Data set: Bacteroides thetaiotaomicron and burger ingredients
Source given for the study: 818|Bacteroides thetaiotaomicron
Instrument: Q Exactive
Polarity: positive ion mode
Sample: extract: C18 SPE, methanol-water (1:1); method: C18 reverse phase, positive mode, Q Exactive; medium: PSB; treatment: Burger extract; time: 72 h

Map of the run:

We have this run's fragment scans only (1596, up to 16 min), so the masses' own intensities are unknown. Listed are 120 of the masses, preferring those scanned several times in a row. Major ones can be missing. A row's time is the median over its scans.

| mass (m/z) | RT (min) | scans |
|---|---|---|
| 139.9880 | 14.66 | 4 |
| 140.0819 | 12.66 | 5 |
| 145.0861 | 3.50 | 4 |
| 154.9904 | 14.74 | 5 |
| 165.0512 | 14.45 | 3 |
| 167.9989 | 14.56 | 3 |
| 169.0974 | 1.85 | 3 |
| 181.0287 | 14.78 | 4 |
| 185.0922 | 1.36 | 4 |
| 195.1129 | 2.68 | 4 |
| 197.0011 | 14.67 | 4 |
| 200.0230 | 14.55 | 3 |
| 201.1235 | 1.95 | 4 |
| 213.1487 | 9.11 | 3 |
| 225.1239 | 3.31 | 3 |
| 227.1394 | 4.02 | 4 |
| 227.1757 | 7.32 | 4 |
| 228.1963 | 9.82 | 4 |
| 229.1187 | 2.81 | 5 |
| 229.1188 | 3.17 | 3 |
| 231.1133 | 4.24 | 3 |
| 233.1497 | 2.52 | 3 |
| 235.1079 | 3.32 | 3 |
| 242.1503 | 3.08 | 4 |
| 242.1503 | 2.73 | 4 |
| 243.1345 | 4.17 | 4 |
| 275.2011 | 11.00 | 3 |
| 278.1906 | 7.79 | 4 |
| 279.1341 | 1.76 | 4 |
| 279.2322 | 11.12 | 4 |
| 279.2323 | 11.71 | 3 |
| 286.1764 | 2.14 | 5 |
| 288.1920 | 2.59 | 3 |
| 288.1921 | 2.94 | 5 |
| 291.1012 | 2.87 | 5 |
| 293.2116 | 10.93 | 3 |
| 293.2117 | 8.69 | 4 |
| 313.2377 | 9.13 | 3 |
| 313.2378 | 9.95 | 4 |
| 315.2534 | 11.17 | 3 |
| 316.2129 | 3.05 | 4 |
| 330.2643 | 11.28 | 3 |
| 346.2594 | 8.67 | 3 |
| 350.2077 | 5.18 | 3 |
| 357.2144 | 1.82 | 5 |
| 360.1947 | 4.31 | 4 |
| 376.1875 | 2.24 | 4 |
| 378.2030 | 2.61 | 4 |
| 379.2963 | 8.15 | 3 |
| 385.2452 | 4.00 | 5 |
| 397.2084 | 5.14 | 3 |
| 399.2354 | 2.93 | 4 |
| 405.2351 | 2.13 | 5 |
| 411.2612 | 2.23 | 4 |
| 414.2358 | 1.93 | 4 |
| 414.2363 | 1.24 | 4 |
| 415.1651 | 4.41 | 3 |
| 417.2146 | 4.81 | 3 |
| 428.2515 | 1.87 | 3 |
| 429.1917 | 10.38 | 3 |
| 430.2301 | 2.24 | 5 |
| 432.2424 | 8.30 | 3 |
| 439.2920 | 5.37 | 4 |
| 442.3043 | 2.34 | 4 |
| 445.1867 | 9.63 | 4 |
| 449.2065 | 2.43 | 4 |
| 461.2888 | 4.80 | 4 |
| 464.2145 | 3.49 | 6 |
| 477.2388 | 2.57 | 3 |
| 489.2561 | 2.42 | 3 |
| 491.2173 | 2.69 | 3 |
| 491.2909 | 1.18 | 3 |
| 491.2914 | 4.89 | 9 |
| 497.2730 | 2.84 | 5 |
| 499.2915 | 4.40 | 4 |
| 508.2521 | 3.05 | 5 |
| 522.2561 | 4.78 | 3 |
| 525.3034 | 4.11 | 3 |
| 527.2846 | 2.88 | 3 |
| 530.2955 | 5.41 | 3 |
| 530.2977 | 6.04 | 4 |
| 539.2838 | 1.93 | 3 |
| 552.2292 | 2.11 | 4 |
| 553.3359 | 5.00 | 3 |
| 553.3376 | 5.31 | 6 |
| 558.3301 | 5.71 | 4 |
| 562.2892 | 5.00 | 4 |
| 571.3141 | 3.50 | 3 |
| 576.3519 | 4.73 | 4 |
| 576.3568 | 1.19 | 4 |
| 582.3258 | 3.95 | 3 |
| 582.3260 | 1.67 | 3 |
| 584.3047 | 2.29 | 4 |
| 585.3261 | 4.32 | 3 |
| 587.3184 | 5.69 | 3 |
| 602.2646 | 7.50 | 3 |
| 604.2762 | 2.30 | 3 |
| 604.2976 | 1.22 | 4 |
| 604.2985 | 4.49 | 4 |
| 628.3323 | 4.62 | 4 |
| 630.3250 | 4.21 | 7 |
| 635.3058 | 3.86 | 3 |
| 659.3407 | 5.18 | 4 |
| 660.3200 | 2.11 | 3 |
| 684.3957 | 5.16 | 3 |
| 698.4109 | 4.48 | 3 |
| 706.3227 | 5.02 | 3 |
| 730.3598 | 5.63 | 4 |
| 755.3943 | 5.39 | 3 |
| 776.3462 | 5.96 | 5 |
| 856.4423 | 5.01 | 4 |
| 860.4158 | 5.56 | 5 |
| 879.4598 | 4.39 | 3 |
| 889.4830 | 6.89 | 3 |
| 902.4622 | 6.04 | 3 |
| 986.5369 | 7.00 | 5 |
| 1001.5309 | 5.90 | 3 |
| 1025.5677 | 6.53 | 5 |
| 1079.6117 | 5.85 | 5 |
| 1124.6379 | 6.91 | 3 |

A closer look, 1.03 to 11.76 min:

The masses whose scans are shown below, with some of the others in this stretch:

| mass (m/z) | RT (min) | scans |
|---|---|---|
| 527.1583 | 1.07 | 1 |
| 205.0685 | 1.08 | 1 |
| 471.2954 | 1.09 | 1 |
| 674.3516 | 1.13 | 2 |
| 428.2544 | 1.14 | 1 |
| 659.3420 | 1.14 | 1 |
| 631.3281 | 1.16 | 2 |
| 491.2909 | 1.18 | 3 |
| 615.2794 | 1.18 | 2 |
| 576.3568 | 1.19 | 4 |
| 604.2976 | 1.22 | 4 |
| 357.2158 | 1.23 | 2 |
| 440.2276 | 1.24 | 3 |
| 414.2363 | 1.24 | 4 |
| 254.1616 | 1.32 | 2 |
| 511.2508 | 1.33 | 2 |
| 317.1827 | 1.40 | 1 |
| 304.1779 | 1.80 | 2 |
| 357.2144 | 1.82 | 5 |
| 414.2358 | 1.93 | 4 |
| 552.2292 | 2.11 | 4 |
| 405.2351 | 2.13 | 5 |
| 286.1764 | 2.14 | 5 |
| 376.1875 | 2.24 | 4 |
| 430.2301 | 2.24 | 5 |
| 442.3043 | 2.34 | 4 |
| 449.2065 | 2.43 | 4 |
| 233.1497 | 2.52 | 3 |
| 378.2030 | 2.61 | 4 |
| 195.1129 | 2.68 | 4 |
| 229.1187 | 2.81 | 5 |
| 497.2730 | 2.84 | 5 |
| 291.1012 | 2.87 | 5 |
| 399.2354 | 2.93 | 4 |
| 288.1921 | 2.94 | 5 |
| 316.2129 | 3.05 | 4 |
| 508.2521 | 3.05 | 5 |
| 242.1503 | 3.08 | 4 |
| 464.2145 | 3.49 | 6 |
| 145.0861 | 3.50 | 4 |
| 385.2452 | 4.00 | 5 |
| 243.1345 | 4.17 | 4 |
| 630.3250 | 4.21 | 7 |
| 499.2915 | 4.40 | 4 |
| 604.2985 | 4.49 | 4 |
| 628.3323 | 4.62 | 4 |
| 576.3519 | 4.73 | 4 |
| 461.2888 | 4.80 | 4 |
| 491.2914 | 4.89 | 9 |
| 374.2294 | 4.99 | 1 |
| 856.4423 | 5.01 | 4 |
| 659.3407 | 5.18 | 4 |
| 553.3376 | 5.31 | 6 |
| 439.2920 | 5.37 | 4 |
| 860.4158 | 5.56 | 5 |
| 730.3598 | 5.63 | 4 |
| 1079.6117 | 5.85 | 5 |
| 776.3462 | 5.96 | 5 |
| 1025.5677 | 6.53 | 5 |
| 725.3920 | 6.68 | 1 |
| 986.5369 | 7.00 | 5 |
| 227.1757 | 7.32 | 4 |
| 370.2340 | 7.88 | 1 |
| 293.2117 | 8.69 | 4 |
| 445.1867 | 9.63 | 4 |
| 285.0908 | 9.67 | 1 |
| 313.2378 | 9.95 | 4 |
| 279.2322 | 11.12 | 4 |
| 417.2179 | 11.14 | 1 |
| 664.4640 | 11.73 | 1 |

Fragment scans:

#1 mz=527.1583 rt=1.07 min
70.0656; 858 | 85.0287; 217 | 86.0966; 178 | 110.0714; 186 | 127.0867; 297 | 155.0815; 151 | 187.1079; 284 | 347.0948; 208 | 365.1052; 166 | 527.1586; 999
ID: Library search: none. Formula: undetermined. Precursor loses C6H10O5 to 365.1052, C6H12O6 to 347.0948. Small ions: 155.0815 C7H11N2O2+, 127.0867 C6H11N2O+, 110.0714 C5H8N3+, 86.0966 C5H12N+, 85.0287 C4H5O2+, 70.0656 C4H8N+. Commonly read as 110.0714 (histidine immonium), 86.0966 (leucine or isoleucine immonium), 70.0656 (proline immonium), though other structures fit.

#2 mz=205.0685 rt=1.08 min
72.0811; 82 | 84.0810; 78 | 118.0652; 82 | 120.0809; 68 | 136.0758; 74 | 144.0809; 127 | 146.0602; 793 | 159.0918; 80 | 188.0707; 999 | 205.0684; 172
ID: Best ion formula, uncertain: C6H14NaO6+. Much of the strong signal is not assigned to this ion.

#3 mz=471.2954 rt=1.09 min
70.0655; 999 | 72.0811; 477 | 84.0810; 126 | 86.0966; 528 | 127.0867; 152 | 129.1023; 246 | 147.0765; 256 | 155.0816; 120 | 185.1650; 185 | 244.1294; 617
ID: Best ion formula, uncertain: C21H39N6O6+. This scan alone may not settle the call.
Peak formulas, by exact mass: 70.0655: C4H8N+; 72.0811: C4H10N+; 84.0810: C5H10N+; 86.0966: C5H12N+; 127.0867: C6H11N2O+; 129.1023: C6H13N2O+; 147.0765: C5H11N2O3+; 155.0816: C7H11N2O2+; 185.1650: C10H21N2O+; 244.1294: C10H18N3O4+

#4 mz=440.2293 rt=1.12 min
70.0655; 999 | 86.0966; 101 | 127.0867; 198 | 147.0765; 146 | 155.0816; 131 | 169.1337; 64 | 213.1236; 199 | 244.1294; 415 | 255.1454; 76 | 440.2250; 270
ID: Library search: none. Tentative formulas, best first: C23H30N5O4+ 0.26. Small ions: 169.1337 C9H17N2O+, 155.0816 C7H11N2O2+, 147.0765 C5H11N2O3+, 127.0867 C6H11N2O+, 86.0966 C5H12N+, 70.0655 C4H8N+. Commonly read as 70.0655 (proline immonium), though other structures fit.

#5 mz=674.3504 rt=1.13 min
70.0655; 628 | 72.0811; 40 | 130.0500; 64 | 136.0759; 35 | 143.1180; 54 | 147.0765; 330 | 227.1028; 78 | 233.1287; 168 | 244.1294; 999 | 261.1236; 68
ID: Tentatively CC(N)C(=O)NC(C(=O)N1CCCC1C(=O)NC(Cc1ccc(O)cc1)C(=O)N1CCCC1C(=O)NC(CCC(N)=O)C(=O)O)C(C)C or a related isomer (C32H47N7O9, [M+H]+). Class: Carboxylic acids and derivatives.
Peak formulas, by exact mass: 70.0655: C4H8N+; 72.0811: C4H10N+; 130.0500: C5H8NO3+; 143.1180: C7H15N2O+; 147.0765: C5H11N2O3+; 227.1028: C10H15N2O4+; 233.1287: C13H17N2O2+; 244.1294: C10H18N3O4+; 261.1236: C14H17N2O3+
Ranked candidates for C32H47N7O9 [M+H]+: 0.34 CC(N)C(=O)NC(C(=O)N1CCCC1C(=O)NC(Cc1ccc(O)cc1)C(=O)N1CCCC1C(=O)NC(CCC(N)=O)C(=O)O)C(C)C; 0.66 not listed

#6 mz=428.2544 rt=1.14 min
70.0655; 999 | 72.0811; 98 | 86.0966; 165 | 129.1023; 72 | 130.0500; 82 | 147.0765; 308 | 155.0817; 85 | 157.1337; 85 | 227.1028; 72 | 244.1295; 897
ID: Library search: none. Tentative formulas, best first: C24H34N3O4+ 0.68. If right, neutral C24H33N3O4, [M+H]+. If C24H34N3O4+: peaks explained: 244.1295 C10H18N3O4+, 227.1028 C10H15N2O4+, 157.1337 C8H17N2O+, 155.0817 C7H11N2O2+, 147.0765 C5H11N2O3+, 130.0500 C5H8NO3+, 129.1023 C6H13N2O+, 86.0966 C5H12N+, 72.0811 C4H10N+, 70.0655 C4H8N+.

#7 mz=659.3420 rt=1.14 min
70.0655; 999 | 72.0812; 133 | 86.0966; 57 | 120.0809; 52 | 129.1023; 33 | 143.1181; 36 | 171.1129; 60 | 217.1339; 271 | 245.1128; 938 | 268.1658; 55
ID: Likely CC(NC(=O)C(N)C(C)C)C(=O)N1CCCC1C(=O)NC(Cc1ccccc1)C(=O)N1CCCC1C(=O)NC(CCC(=O)O)C(=O)O or a close isomer (C32H46N6O9, [M+H]+). Class: Carboxylic acids and derivatives.
Peak formulas, by exact mass: 70.0655: C4H8N+; 72.0812: C4H10N+; 86.0966: C5H12N+; 120.0809: C8H10N+; 171.1129: C8H15N2O2+; 217.1339: C13H17N2O+; 245.1128: C10H17N2O5+; 268.1658: C13H22N3O3+

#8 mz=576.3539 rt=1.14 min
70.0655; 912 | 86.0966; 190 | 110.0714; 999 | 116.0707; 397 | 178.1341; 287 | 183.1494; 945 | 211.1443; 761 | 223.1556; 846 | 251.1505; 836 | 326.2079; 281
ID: Best ion formula, uncertain: C28H46N7O6+. This scan alone may not settle the call.
Peak formulas, by exact mass: 70.0655: C4H8N+; 86.0966: C5H12N+; 110.0714: C5H8N3+; 116.0707: C5H10NO2+; 178.1341: C10H16N3+; 183.1494: C10H19N2O+; 211.1443: C11H19N2O2+; 223.1556: C11H19N4O+; 251.1505: C12H19N4O2+; 326.2079: C16H28N3O4+
Ranked candidates for C28H45N7O6 [M+H]+: 0.20 CC(C)CC(NC(=O)C1CCCN1C(=O)C(CC(C)C)NC(=O)C(N)Cc1cnc[nH]1)C(=O)N1CCCC1C(=O)O; 0.80 not listed

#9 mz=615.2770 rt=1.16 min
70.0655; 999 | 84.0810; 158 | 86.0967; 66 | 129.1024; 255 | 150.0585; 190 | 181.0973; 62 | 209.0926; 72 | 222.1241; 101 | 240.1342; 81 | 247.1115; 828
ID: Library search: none. Formula: undetermined. Small ions: 129.1024 C6H13N2O+, 86.0967 C5H12N+, 84.0810 C5H10N+, 70.0655 C4H8N+. Commonly read as 84.0810 (lysine or pipecolate immonium), 70.0655 (proline immonium), though other structures fit.

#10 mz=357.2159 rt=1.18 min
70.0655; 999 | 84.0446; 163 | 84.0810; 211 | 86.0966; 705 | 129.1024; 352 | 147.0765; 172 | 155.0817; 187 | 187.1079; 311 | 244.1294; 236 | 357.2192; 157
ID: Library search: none. Formula: undetermined. Small ions: 155.0817 C7H11N2O2+, 147.0765 C5H11N2O3+, 129.1024 C6H13N2O+, 86.0966 C5H12N+, 84.0810 C5H10N+, 84.0446 C4H6NO+, 70.0655 C4H8N+. Commonly read as 86.0966 (leucine or isoleucine immonium), 84.0810 (lysine or pipecolate immonium), 84.0446 (glutamate or glutamine fragment), though other structures fit.

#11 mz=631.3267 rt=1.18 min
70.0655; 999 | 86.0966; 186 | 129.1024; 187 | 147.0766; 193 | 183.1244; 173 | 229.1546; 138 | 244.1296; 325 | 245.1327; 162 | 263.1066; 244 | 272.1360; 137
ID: Best ion formula, uncertain: C30H44N7O8+. What was isolated is the M+1 isotope of that ion.

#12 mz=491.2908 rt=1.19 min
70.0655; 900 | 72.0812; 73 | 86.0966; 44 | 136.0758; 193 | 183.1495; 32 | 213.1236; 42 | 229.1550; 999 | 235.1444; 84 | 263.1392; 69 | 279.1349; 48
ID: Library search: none. Tentative formulas, best first: C30H39N2O4+ 0.70. If right, neutral C30H38N2O4, [M+H]+. If C30H39N2O4+: fragments: 279.1349 C14H19N2O4+, 263.1392 C14H19N2O3+, 235.1444 C13H19N2O2+, 229.1550 C11H21N2O3+, 213.1236 C10H17N2O3+, 136.0758 C8H10NO+, 86.0966 C5H12N+, 72.0812 C4H10N+, 70.0655 C4H8N+.

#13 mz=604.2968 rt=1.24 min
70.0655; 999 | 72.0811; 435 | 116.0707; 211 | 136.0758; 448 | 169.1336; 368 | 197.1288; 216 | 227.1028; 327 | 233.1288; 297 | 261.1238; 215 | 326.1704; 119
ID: Tentatively beta-casochemotide-1, CC(C)C(NC(=O)C1CCCN1C(=O)C(N)Cc1ccc(O)cc1)C(=O)NC(CCC(=O)O)C(=O)N1CCCC1C(=O)O or a related isomer (C29H41N5O9, [M+H]+). Class: Polypeptides.
Peak formulas, by exact mass: 70.0655: C4H8N+; 72.0811: C4H10N+; 116.0707: C5H10NO2+; 136.0758: C8H10NO+; 169.1336: C9H17N2O+; 197.1288: C10H17N2O2+; 227.1028: C10H15N2O4+; 233.1288: C13H17N2O2+; 261.1238: C14H17N2O3+; 326.1704: C15H24N3O5+
Ranked candidates for C29H41N5O9 [M+H]+: 0.45 beta-casochemotide-1, CC(C)C(NC(=O)C1CCCN1C(=O)C(N)Cc1ccc(O)cc1)C(=O)NC(CCC(=O)O)C(=O)N1CCCC1C(=O)O; 0.55 not listed

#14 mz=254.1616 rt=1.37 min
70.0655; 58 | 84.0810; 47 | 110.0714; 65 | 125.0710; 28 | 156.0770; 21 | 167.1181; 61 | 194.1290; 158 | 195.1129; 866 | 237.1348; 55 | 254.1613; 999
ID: Tentatively Verpacamide A, NC(N)=NCCCC1NC(=O)C2CCCN2C1=O or a related isomer (C11H19N5O2, [M+H]+). Class: Carboxylic acids and derivatives.
Peak formulas, by exact mass: 70.0655: C4H8N+; 84.0810: C5H10N+; 110.0714: C5H8N3+; 167.1181: C9H15N2O+ (C2H5N3O lost); 194.1290: C10H16N3O+ (CH4N2O lost); 195.1129: C10H15N2O2+ (CH5N3 lost); 237.1348: C11H17N4O2+ (NH3 lost); 254.1613: precursor

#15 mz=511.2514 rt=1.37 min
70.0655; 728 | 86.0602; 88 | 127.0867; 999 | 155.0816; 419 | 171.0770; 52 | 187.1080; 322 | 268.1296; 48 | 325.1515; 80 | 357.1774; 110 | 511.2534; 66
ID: Tentatively CC(NC(=O)C1CCCN1C(=O)CNC(=O)C1CC(O)CN1C(=O)C1CCCN1C(=O)CN)C(=O)O or a related isomer (C22H34N6O8, [M+H]+). Class: Polypeptides.
Peak formulas, by exact mass: 70.0655: C4H8N+; 86.0602: C4H8NO+; 127.0867: C6H11N2O+; 155.0816: C7H11N2O2+; 171.0770: C7H11N2O3+; 187.1080: C8H15N2O3+; 268.1296: C12H18N3O4+; 325.1515: C14H21N4O5+; 357.1774: C15H25N4O6+; 511.2534: precursor

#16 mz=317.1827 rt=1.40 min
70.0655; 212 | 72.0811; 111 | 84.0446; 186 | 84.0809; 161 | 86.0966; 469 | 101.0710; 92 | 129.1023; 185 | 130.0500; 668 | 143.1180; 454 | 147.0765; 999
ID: C13H25N4O5+; most likely C13H24N4O5 as [M+H]+. No structure assigned.
Peak formulas, by exact mass: 70.0655: C4H8N+; 72.0811: C4H10N+; 84.0446: C4H6NO+; 84.0809: C5H10N+; 86.0966: C5H12N+; 101.0710: C4H9N2O+; 129.1023: C6H13N2O+; 130.0500: C5H8NO3+; 143.1180: C7H15N2O+; 147.0765: C5H11N2O3+
Ranked candidates for C13H24N4O5 [M+H]+: 0.17 Gly-Leu-Gln, CC(C)CC(NC(=O)CN)C(=O)NC(CCC(N)=O)C(=O)O; 0.12 Gly-Ile-Gln, CCC(C)C(NC(=O)CN)C(=O)NC(CCC(N)=O)C(=O)O; 0.71 not listed

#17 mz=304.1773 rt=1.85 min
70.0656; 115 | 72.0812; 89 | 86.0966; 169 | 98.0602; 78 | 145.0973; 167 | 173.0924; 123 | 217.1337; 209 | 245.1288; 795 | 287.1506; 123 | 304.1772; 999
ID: Best ion formula, uncertain: C15H22N5O2+.
Peak formulas, by exact mass: 70.0656: C4H8N+; 72.0812: C4H10N+; 86.0966: C5H12N+; 98.0602: C5H8NO+; 145.0973: C6H13N2O2+; 217.1337: C13H17N2O+ (C2H5N3O lost); 245.1288: C14H17N2O2+ (CH5N3 lost); 287.1506: C15H19N4O2+ (NH3 lost); 304.1772: precursor
Ranked candidates for C15H21N5O2 [M+H]+: 0.17 N=C(N)NCCCC1NC(=O)C(Cc2ccccc2)NC1=O; 0.83 not listed

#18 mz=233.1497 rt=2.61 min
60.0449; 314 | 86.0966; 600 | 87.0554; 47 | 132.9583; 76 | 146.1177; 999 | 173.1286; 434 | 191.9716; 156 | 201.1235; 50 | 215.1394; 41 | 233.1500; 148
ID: The ion is C10H21N2O4+. Class: Carboxylic acids and derivatives.
Peak formulas, by exact mass: 60.0449: C2H6NO+; 86.0966: C5H12N+; 87.0554: C3H7N2O+; 146.1177: C7H16NO2+ (C3H5NO2 lost); 173.1286: C8H17N2O2+ (C2H4O2 lost); 201.1235: C9H17N2O3+ (CH4O lost); 215.1394: C10H19N2O3+ (H2O lost); 233.1500: precursor

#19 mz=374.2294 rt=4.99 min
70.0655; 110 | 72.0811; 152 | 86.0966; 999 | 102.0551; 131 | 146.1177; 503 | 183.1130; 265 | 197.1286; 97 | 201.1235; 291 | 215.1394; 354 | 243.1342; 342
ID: C17H32N3O6+; most likely C17H31N3O6 as [M+H]+. No structure assigned.
Peak formulas, by exact mass: 70.0655: C4H8N+; 72.0811: C4H10N+; 86.0966: C5H12N+; 102.0551: C4H8NO2+; 146.1177: C7H16NO2+; 183.1130: C9H15N2O2+; 197.1286: C10H17N2O2+; 201.1235: C9H17N2O3+; 215.1394: C10H19N2O3+; 243.1342: C11H19N2O4+

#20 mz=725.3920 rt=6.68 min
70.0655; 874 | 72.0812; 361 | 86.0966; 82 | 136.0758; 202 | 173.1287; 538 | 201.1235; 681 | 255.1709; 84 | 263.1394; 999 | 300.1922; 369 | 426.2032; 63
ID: C37H53N6O9+; most likely C37H52N6O9 as [M+H]+. No structure assigned. Class: Carboxylic acids and derivatives.
Peak formulas, by exact mass: 70.0655: C4H8N+; 72.0812: C4H10N+; 86.0966: C5H12N+; 136.0758: C8H10NO+; 173.1287: C8H17N2O2+; 201.1235: C9H17N2O3+; 255.1709: C13H23N2O3+; 263.1394: C14H19N2O3+; 300.1922: C14H26N3O4+; 426.2032: C23H28N3O5+
Ranked candidates for C37H52N6O9 [M+H]+: 0.17 CC(C)CC(NC(=O)C(N)CO)C(=O)NC(C(=O)NC(Cc1ccc(O)cc1)C(=O)N1CCCC1C(=O)NC(Cc1ccccc1)C(=O)O)C(C)C (in silico); 0.05 CCC(C)C(NC(=O)C(N)CO)C(=O)NC(C(=O)NC(Cc1ccc(O)cc1)C(=O)N1CCCC1C(=O)NC(Cc1ccccc1)C(=O)O)C(C)C (in silico); 0.78 not listed

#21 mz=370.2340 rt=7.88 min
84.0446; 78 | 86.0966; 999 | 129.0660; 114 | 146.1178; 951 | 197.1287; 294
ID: C18H32N3O5+; most likely C18H31N3O5 as [M+H]+. No structure assigned.
Peak formulas, by exact mass: 84.0446: C4H6NO+; 86.0966: C5H12N+; 129.0660: C5H9N2O2+; 146.1178: C7H16NO2+; 197.1287: C10H17N2O2+
Ranked candidates for C18H31N3O5 [M+H]+: 0.06 CCC(C)C(NC(=O)C1CCC(=O)N1)C(=O)NC(CC(C)C)C(=O)OC (in silico); 0.04 CCC(C)C(NC(=O)C1CCC(=O)N1)C(=O)NC(C(=O)OC)C(C)CC (in silico); 0.90 not listed

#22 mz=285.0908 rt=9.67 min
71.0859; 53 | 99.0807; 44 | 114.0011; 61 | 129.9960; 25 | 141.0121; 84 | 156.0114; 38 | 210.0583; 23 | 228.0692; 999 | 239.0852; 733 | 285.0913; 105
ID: C12H17N2O4S+; most likely C12H16N2O4S as [M+H]+. No structure assigned. Class: Carboxylic acids and derivatives.
Peak formulas, by exact mass: 71.0859: C5H11+; 99.0807: C6H11O+; 114.0011: C4H4NOS+; 141.0121: C5H5N2OS+; 228.0692: C10H14NO3S+ (C2H3NO lost); 239.0852: C11H15N2O2S+ (CH2O2 lost); 285.0913: precursor
Ranked candidates for C12H16N2O4S [M+H]+: 0.15 CCCCCC(=O)c1nc(C(=O)NCC(=O)O)cs1 (in silico); 0.85 not listed

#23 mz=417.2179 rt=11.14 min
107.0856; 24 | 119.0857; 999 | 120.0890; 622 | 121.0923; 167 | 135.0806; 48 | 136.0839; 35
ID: Formula C26H28N2O3 ([M+H]+), rings plus double bonds: 14. No structure assigned.
Peak formulas, by exact mass: 119.0857: C9H11+; 135.0806: C9H11O+

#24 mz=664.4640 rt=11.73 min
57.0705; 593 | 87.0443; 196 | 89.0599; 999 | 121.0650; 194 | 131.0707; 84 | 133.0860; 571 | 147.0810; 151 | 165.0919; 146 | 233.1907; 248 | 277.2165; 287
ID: C34H66NO11+; most likely C34H62O11 as [M+NH4]+. No structure assigned.
Peak formulas, by exact mass: 57.0705: C4H9+; 87.0443: C4H7O2+; 89.0599: C4H9O2+; 121.0650: C8H9O+; 131.0707: C6H11O3+; 133.0860: C6H13O3+; 147.0810: C10H11O+; 165.0919: C10H13O2+; 233.1907: C16H25O+; 277.2165: C18H29O2+
Ranked candidates for C34H62O11 [M+NH4]+: 0.48 Oxtoxynol-10, CC(C)(C)CC(C)(C)c1ccc(OCCOCCOCCOCCOCCOCCOCCOCCOCCOCCO)cc1; 0.10 CCCCCCCCc1ccc(OCCOCCOCCOCCOCCOCCOCCOCCOCCOCCO)cc1; 0.42 not listed

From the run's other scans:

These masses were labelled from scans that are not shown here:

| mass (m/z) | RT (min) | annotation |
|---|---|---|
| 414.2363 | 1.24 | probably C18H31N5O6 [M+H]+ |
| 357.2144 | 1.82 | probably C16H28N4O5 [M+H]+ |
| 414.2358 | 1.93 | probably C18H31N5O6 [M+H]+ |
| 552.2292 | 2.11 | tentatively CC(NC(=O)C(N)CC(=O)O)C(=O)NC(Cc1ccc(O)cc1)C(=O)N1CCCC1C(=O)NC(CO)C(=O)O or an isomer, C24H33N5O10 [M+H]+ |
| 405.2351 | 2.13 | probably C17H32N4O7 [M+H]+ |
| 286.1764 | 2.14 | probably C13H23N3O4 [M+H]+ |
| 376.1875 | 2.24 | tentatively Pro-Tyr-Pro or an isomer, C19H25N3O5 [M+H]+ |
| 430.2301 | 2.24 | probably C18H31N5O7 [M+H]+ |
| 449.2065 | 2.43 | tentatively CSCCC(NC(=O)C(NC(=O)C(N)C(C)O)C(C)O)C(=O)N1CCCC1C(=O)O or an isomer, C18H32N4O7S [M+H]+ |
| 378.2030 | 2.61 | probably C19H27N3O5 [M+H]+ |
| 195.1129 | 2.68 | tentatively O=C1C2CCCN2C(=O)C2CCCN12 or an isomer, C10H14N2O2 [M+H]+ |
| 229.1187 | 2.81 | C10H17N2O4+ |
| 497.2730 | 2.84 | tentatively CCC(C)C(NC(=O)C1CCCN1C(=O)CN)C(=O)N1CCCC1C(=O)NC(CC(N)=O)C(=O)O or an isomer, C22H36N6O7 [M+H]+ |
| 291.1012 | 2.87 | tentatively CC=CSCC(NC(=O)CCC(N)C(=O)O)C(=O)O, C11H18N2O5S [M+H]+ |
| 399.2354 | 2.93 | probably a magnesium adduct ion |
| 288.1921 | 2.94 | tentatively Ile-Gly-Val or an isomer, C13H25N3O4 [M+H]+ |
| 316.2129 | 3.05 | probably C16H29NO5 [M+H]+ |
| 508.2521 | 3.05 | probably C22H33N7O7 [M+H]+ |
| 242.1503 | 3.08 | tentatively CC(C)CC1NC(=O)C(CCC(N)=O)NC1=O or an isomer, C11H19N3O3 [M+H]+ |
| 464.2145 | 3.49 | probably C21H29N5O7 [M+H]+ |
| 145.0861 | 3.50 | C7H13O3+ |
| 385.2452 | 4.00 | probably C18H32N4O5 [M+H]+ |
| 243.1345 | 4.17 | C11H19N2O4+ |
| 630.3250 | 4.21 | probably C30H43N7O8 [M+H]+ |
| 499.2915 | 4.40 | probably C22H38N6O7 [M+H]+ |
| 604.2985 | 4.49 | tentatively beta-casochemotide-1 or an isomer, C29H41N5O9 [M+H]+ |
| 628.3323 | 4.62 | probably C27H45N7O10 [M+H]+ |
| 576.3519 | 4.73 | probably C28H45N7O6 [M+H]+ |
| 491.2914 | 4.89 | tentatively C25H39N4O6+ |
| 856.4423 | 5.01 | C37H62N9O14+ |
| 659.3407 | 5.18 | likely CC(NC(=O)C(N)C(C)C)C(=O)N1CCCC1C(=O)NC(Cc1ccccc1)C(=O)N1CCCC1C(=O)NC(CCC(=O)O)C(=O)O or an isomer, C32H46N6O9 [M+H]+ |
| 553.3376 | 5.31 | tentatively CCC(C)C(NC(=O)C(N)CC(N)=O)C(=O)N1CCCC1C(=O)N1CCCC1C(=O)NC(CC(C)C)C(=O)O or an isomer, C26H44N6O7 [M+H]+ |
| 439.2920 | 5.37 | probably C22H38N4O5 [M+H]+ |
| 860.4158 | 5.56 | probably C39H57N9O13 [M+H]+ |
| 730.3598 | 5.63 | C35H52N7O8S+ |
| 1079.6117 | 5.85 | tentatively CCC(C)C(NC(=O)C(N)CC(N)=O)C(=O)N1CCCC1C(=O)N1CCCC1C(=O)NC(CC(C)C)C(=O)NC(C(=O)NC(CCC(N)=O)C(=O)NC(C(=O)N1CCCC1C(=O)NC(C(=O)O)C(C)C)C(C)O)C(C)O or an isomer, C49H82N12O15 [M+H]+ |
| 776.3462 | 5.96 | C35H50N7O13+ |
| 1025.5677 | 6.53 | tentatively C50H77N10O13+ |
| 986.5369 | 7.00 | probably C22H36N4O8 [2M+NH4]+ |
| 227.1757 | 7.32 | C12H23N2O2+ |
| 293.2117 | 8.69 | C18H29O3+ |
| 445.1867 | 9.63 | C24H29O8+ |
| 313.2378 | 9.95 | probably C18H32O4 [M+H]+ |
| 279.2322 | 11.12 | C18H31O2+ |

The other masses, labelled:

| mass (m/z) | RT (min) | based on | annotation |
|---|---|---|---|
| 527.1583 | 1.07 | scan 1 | unlabelled |
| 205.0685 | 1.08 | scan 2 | tentatively C6H14NaO6+ (the spectrum may be mixed) |
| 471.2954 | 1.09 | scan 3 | tentatively C21H39N6O6+ |
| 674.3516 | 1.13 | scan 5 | tentatively CC(N)C(=O)NC(C(=O)N1CCCC1C(=O)NC(Cc1ccc(O)cc1)C(=O)N1CCCC1C(=O)NC(CCC(N)=O)C(=O)O)C(C)C or an isomer, C32H47N7O9 [M+H]+ |
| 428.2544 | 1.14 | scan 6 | unlabelled |
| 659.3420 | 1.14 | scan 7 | likely CC(NC(=O)C(N)C(C)C)C(=O)N1CCCC1C(=O)NC(Cc1ccccc1)C(=O)N1CCCC1C(=O)NC(CCC(=O)O)C(=O)O or an isomer, C32H46N6O9 [M+H]+ |
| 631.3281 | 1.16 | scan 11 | perhaps an isotope peak of C30H44N7O8+ |
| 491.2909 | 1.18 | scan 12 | unlabelled |
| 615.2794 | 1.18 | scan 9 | unlabelled |
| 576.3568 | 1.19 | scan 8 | tentatively C28H46N7O6+ |
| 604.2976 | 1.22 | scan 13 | tentatively beta-casochemotide-1 or an isomer, C29H41N5O9 [M+H]+ |
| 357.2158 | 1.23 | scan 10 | unlabelled |
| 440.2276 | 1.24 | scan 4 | unlabelled |
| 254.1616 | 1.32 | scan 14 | tentatively Verpacamide A or an isomer, C11H19N5O2 [M+H]+ |
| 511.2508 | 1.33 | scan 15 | tentatively CC(NC(=O)C1CCCN1C(=O)CNC(=O)C1CC(O)CN1C(=O)C1CCCN1C(=O)CN)C(=O)O or an isomer, C22H34N6O8 [M+H]+ |
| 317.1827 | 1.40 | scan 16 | probably C13H24N4O5 [M+H]+ |
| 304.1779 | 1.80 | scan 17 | tentatively C15H22N5O2+ |
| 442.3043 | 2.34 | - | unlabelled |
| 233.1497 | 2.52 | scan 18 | C10H21N2O4+ |
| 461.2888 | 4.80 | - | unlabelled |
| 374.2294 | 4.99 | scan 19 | probably C17H31N3O6 [M+H]+ |
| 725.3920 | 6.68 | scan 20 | probably C37H52N6O9 [M+H]+ |
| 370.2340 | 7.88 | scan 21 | probably C18H31N3O5 [M+H]+ |
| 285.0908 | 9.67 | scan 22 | probably C12H16N2O4S [M+H]+ |
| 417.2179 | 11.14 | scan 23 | probably C26H28N2O3 [M+H]+ |
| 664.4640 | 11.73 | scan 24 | probably C34H62O11 [M+NH4]+ |